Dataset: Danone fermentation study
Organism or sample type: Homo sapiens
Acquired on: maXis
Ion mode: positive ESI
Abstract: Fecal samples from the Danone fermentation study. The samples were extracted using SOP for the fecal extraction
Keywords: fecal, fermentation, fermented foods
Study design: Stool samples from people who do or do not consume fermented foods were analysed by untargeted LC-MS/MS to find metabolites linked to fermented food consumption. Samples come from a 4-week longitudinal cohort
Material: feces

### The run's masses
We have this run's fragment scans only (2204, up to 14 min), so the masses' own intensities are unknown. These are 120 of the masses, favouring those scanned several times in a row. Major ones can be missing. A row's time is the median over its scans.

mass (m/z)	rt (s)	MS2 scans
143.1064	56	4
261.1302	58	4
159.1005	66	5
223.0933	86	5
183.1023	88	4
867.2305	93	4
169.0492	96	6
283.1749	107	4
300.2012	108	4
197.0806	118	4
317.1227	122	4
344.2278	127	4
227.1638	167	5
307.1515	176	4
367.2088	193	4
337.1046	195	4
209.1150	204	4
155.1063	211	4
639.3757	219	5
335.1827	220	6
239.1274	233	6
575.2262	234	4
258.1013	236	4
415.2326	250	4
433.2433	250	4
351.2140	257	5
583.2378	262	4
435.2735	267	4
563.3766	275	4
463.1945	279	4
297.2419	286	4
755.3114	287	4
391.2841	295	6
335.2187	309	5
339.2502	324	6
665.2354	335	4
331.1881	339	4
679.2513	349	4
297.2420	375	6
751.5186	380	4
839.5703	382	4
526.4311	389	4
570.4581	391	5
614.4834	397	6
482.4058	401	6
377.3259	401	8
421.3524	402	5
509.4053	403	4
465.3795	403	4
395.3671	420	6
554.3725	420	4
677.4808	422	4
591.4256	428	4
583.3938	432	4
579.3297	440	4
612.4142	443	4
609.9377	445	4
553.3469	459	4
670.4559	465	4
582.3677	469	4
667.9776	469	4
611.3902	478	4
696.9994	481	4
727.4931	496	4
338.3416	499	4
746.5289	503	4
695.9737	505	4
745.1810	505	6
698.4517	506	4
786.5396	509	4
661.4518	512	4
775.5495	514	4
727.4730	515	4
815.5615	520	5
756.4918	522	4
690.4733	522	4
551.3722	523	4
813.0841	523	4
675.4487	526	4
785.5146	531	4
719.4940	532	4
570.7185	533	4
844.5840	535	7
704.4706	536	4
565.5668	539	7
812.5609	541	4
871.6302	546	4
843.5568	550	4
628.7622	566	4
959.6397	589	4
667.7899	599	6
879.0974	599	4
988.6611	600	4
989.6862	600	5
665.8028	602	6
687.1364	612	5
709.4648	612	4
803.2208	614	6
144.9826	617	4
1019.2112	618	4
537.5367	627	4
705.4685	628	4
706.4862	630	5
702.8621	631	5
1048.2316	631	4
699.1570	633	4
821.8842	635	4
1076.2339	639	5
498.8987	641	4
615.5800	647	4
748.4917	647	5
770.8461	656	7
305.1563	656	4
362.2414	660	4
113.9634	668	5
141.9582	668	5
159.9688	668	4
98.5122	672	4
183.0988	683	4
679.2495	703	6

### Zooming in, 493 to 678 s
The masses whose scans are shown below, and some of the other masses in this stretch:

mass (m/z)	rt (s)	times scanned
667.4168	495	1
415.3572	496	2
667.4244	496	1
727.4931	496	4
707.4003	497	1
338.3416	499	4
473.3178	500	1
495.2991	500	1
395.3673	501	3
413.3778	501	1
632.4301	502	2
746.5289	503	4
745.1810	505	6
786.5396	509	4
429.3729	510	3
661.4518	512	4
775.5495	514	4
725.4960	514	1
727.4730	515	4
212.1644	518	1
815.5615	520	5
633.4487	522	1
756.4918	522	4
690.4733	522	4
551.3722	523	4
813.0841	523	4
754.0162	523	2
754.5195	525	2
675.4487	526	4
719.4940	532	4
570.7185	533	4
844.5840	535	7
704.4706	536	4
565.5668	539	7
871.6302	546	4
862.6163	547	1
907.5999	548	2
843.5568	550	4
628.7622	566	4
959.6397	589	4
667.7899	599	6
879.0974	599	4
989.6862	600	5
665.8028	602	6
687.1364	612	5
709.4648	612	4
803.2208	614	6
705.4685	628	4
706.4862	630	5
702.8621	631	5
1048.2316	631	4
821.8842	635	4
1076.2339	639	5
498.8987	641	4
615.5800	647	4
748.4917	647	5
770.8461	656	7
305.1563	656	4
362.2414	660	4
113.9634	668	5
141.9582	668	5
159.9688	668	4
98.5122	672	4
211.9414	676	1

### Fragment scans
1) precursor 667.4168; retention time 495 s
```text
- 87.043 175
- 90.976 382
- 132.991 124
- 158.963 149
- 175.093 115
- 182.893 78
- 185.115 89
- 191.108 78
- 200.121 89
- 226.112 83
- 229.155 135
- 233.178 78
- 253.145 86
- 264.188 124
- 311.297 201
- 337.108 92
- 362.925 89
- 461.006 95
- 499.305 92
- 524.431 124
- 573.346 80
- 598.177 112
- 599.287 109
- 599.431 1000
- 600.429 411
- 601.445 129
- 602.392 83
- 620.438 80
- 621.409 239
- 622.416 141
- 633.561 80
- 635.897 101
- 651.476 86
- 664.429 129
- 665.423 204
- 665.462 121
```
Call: Tentative composition C38H60NaO8+. This scan alone may not settle the call.

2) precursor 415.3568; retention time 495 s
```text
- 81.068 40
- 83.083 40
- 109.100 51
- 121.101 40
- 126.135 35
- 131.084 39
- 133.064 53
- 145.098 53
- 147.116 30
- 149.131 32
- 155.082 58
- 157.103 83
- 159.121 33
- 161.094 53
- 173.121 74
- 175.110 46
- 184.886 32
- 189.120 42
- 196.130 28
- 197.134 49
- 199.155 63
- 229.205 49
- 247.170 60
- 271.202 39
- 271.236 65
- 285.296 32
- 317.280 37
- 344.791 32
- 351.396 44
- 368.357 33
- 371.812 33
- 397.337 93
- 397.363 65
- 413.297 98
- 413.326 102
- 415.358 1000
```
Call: Tentative composition C28H47O2+.

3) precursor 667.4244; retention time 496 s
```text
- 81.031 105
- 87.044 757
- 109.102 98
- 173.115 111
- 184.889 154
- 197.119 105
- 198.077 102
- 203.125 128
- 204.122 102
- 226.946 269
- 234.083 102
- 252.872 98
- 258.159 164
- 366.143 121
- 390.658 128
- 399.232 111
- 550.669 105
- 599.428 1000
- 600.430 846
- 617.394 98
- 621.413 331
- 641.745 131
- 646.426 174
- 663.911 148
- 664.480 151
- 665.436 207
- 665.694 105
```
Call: By mass alone: 109.102 C8H13+, 87.044 C4H7O2+. Formula: undetermined. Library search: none.

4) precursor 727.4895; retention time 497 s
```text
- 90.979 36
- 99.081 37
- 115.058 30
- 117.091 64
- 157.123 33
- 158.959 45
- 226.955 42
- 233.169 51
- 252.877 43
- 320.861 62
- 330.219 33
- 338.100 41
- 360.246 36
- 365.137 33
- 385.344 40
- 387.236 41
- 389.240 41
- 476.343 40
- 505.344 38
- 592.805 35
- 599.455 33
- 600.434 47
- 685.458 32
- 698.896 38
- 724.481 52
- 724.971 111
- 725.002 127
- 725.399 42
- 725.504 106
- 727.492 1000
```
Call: By mass alone: 157.123 C9H17O2+, 117.091 C6H13O2+, 99.081 C6H11O+. Formula: undetermined. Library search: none.

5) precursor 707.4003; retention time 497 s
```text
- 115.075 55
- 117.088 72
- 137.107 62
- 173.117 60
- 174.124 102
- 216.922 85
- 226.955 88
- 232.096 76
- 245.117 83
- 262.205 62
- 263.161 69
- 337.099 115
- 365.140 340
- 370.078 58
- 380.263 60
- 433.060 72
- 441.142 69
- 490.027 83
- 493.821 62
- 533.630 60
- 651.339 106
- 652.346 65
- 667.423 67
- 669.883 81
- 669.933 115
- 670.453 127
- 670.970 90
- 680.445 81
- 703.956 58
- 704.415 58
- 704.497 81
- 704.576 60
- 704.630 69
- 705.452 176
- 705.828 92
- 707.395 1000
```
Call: Neutral losses: C4H8 to 651.339. By mass alone: 137.107 C8H13N2+. Formula: undetermined. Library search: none.

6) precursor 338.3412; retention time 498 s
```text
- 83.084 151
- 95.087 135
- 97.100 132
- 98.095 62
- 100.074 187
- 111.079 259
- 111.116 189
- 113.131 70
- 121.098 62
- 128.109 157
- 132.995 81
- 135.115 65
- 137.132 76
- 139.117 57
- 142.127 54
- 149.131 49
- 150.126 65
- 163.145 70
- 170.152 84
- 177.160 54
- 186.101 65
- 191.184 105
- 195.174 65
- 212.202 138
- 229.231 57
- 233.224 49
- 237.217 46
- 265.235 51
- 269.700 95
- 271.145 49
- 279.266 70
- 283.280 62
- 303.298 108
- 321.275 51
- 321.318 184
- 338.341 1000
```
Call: Ion formula C22H44NO+; adduct and structure open.

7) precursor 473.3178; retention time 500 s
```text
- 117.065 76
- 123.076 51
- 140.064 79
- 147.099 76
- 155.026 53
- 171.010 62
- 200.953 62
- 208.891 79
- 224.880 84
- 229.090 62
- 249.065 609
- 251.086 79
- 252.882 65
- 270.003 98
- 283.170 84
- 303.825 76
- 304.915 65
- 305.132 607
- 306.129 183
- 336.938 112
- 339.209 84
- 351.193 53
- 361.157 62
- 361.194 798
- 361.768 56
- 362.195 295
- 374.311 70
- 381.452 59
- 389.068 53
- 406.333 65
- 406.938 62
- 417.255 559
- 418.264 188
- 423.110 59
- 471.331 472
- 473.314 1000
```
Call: Neutral losses: C4H8 to 417.255. By mass alone: 117.065 C4H9N2O2+. Formula: undetermined. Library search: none.

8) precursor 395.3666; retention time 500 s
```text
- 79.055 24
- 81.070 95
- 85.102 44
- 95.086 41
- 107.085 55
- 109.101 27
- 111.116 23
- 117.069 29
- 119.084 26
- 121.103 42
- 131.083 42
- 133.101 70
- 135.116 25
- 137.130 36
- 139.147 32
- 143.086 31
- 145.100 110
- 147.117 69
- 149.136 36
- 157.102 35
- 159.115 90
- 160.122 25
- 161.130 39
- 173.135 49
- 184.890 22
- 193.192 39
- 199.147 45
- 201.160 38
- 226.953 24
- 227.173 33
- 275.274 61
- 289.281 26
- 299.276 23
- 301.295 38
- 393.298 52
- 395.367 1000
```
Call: Tentative composition C29H47+. This scan alone may not settle the call.

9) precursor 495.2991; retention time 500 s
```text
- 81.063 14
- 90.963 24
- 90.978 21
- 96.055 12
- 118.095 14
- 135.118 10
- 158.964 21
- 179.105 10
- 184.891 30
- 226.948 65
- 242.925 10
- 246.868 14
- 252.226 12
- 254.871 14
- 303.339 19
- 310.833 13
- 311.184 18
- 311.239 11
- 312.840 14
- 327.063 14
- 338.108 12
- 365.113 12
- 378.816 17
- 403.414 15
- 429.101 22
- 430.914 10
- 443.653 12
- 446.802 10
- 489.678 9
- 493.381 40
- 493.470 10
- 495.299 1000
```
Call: Ion formula C29H45NaO3P+; adduct and structure open. This ion alone may not settle the call.

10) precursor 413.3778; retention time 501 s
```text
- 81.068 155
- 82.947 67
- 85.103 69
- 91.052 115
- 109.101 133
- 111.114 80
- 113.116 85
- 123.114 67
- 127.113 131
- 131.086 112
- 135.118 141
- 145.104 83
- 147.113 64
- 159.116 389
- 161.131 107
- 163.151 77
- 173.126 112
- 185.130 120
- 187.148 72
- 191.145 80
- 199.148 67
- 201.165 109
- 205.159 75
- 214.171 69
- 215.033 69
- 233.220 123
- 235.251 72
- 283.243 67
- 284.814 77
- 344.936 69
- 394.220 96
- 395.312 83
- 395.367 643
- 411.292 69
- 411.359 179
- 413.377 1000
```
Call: Ion formula C29H49O+; adduct and structure open.

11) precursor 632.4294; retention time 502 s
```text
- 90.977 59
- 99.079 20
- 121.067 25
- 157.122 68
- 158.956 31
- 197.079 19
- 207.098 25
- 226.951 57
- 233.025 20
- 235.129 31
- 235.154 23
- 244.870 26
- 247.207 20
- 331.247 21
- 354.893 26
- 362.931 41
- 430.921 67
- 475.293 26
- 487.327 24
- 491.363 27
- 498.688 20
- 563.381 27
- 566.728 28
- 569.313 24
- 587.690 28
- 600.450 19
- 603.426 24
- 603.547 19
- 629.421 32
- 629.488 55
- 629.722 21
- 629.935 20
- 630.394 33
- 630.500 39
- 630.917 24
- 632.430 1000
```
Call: Tentative composition C33H63NO8P+. This scan alone may not settle the call.

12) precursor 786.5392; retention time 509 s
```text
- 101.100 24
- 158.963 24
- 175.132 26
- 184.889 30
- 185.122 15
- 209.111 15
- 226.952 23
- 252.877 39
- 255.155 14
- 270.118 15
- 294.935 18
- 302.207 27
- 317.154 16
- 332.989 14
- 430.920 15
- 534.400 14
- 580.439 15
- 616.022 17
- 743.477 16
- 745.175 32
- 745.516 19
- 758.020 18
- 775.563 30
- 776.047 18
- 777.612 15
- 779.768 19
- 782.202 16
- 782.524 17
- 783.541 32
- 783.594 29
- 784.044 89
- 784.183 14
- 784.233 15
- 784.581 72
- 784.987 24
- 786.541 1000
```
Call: Tentative composition C46H77NO7P+. This scan alone may not settle the call.

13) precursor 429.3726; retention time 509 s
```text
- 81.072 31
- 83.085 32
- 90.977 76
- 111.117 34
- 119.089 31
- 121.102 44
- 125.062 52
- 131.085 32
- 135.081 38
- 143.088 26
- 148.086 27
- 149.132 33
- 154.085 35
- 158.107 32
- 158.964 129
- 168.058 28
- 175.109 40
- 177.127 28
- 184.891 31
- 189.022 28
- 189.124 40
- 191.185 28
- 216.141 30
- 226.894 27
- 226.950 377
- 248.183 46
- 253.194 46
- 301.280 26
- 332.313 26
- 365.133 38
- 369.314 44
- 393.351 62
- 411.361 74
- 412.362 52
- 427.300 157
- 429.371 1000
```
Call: Tentative composition C29H49O2+.

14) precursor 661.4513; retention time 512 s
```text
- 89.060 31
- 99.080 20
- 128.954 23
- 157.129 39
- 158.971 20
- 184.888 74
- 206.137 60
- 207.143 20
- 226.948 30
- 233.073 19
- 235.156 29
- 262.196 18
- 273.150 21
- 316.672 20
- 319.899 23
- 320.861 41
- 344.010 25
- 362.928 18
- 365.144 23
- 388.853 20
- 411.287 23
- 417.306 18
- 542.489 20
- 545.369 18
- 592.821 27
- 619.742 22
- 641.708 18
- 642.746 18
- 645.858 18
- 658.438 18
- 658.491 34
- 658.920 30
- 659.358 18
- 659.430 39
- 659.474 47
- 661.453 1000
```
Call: By mass alone: 99.080 C6H11O+, 89.060 C4H9O2+. Formula: undetermined. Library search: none.

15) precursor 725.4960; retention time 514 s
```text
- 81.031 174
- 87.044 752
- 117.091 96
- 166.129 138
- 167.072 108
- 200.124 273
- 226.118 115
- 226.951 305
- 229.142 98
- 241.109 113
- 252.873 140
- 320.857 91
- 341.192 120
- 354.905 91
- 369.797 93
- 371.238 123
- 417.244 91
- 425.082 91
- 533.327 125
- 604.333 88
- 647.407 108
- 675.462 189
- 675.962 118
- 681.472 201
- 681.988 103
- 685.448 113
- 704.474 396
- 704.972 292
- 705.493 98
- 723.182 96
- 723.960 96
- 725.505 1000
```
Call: By mass alone: 117.091 C6H13O2+, 87.044 C4H7O2+. Formula: undetermined. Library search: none.

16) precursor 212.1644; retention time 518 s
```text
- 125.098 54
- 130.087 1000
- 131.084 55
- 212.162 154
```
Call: C12H22NO2+; most likely C12H21NO2 as [M+H]+. No structure assigned. Confidence 0.85.
Peaks:
- 130.087: C6H12NO2+ (C6H10 lost)
- 212.162: C12H22NO2+ precursor

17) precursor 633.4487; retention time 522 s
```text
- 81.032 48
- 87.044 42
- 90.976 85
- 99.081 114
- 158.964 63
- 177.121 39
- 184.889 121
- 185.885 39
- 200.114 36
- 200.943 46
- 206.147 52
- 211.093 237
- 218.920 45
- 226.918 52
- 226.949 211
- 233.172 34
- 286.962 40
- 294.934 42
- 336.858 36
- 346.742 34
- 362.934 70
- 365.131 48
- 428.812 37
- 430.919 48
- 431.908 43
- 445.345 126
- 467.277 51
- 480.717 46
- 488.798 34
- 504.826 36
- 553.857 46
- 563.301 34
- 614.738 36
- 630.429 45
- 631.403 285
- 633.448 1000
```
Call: Tentative composition C39H62NaO5+. This ion alone may not settle the call.

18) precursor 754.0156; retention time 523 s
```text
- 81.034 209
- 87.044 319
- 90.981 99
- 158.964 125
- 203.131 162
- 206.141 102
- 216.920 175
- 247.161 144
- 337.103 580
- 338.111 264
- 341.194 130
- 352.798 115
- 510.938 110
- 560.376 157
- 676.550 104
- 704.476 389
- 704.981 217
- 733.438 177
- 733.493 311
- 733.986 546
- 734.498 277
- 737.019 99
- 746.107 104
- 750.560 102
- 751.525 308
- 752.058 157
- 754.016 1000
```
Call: By mass alone: 87.044 C4H7O2+, 81.034 C5H5O+. Formula: undetermined. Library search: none.

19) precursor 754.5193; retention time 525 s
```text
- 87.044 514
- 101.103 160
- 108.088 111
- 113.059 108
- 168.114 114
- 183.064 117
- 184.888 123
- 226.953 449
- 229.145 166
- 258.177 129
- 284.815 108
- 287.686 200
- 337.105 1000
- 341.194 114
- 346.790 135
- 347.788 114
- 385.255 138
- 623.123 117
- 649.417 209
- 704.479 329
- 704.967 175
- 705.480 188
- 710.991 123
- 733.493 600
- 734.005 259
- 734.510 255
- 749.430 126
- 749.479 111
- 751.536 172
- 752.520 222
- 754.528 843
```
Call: Neutral losses: HF to 734.510. By mass alone: 87.044 C4H7O2+. Formula: undetermined. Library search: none.

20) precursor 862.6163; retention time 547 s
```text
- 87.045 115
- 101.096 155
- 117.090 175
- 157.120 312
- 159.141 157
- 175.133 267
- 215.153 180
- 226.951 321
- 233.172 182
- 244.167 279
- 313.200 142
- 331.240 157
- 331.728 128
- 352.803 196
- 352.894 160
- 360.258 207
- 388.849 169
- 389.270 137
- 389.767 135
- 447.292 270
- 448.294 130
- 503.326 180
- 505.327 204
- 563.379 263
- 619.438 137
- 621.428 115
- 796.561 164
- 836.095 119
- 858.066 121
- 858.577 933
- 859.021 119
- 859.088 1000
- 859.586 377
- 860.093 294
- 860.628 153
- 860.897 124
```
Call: By mass alone: 101.096 C6H13O+, 87.045 C4H7O2+. Formula: undetermined. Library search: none.

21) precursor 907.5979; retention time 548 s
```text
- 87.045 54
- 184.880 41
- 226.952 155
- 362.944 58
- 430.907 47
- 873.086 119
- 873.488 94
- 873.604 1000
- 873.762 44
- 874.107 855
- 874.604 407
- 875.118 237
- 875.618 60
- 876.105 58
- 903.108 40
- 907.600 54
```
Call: Neutral losses: H2S to 873.604. By mass alone: 87.045 C4H7O2+. Formula: undetermined. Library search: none.

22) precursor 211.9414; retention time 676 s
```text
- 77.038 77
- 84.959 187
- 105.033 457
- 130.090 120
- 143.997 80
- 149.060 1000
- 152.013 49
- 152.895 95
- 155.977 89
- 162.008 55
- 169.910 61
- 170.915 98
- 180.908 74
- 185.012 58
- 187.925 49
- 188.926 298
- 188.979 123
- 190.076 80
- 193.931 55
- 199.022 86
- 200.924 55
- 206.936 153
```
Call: Tentative composition C3H3NO6PS+. This scan alone may not settle the call. Much of the strong signal is not assigned to this ion.

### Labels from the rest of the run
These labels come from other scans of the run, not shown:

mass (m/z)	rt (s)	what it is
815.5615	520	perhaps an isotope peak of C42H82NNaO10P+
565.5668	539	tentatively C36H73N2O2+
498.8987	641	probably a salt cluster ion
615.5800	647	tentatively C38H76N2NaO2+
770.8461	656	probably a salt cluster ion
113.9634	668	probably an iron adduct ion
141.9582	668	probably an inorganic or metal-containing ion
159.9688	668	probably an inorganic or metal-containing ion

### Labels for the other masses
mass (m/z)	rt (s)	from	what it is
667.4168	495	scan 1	tentatively C38H60NaO8+
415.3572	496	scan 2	tentatively C28H47O2+
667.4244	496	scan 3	unassigned
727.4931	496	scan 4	unassigned
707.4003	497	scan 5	unassigned
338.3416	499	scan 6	probably C22H44NO+
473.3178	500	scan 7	unassigned
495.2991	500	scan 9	probably C29H45NaO3P+
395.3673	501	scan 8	tentatively C29H47+
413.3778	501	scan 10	probably C29H49O+
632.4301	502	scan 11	tentatively C33H63NO8P+
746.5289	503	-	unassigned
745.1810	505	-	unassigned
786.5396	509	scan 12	tentatively C46H77NO7P+
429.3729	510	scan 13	tentatively C29H49O2+
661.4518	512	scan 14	unassigned
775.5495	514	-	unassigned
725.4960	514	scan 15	unassigned
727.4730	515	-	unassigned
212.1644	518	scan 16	probably C12H21NO2 [M+H]+
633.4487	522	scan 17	tentatively C39H62NaO5+
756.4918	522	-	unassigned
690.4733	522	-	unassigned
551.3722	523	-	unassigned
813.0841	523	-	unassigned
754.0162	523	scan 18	unassigned
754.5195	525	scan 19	unassigned
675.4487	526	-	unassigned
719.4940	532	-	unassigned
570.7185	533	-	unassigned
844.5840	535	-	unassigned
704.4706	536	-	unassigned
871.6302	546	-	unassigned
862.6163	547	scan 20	unassigned
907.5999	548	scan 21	unassigned
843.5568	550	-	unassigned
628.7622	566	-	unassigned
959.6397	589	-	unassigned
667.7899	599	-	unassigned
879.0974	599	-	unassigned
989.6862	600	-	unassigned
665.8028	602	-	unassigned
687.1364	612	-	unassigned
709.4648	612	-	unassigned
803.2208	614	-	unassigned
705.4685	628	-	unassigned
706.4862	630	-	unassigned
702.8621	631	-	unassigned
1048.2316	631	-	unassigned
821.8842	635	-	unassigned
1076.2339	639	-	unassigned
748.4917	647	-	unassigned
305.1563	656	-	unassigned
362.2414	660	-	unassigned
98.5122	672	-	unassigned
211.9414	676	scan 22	tentatively C3H3NO6PS+ (the spectrum may be mixed)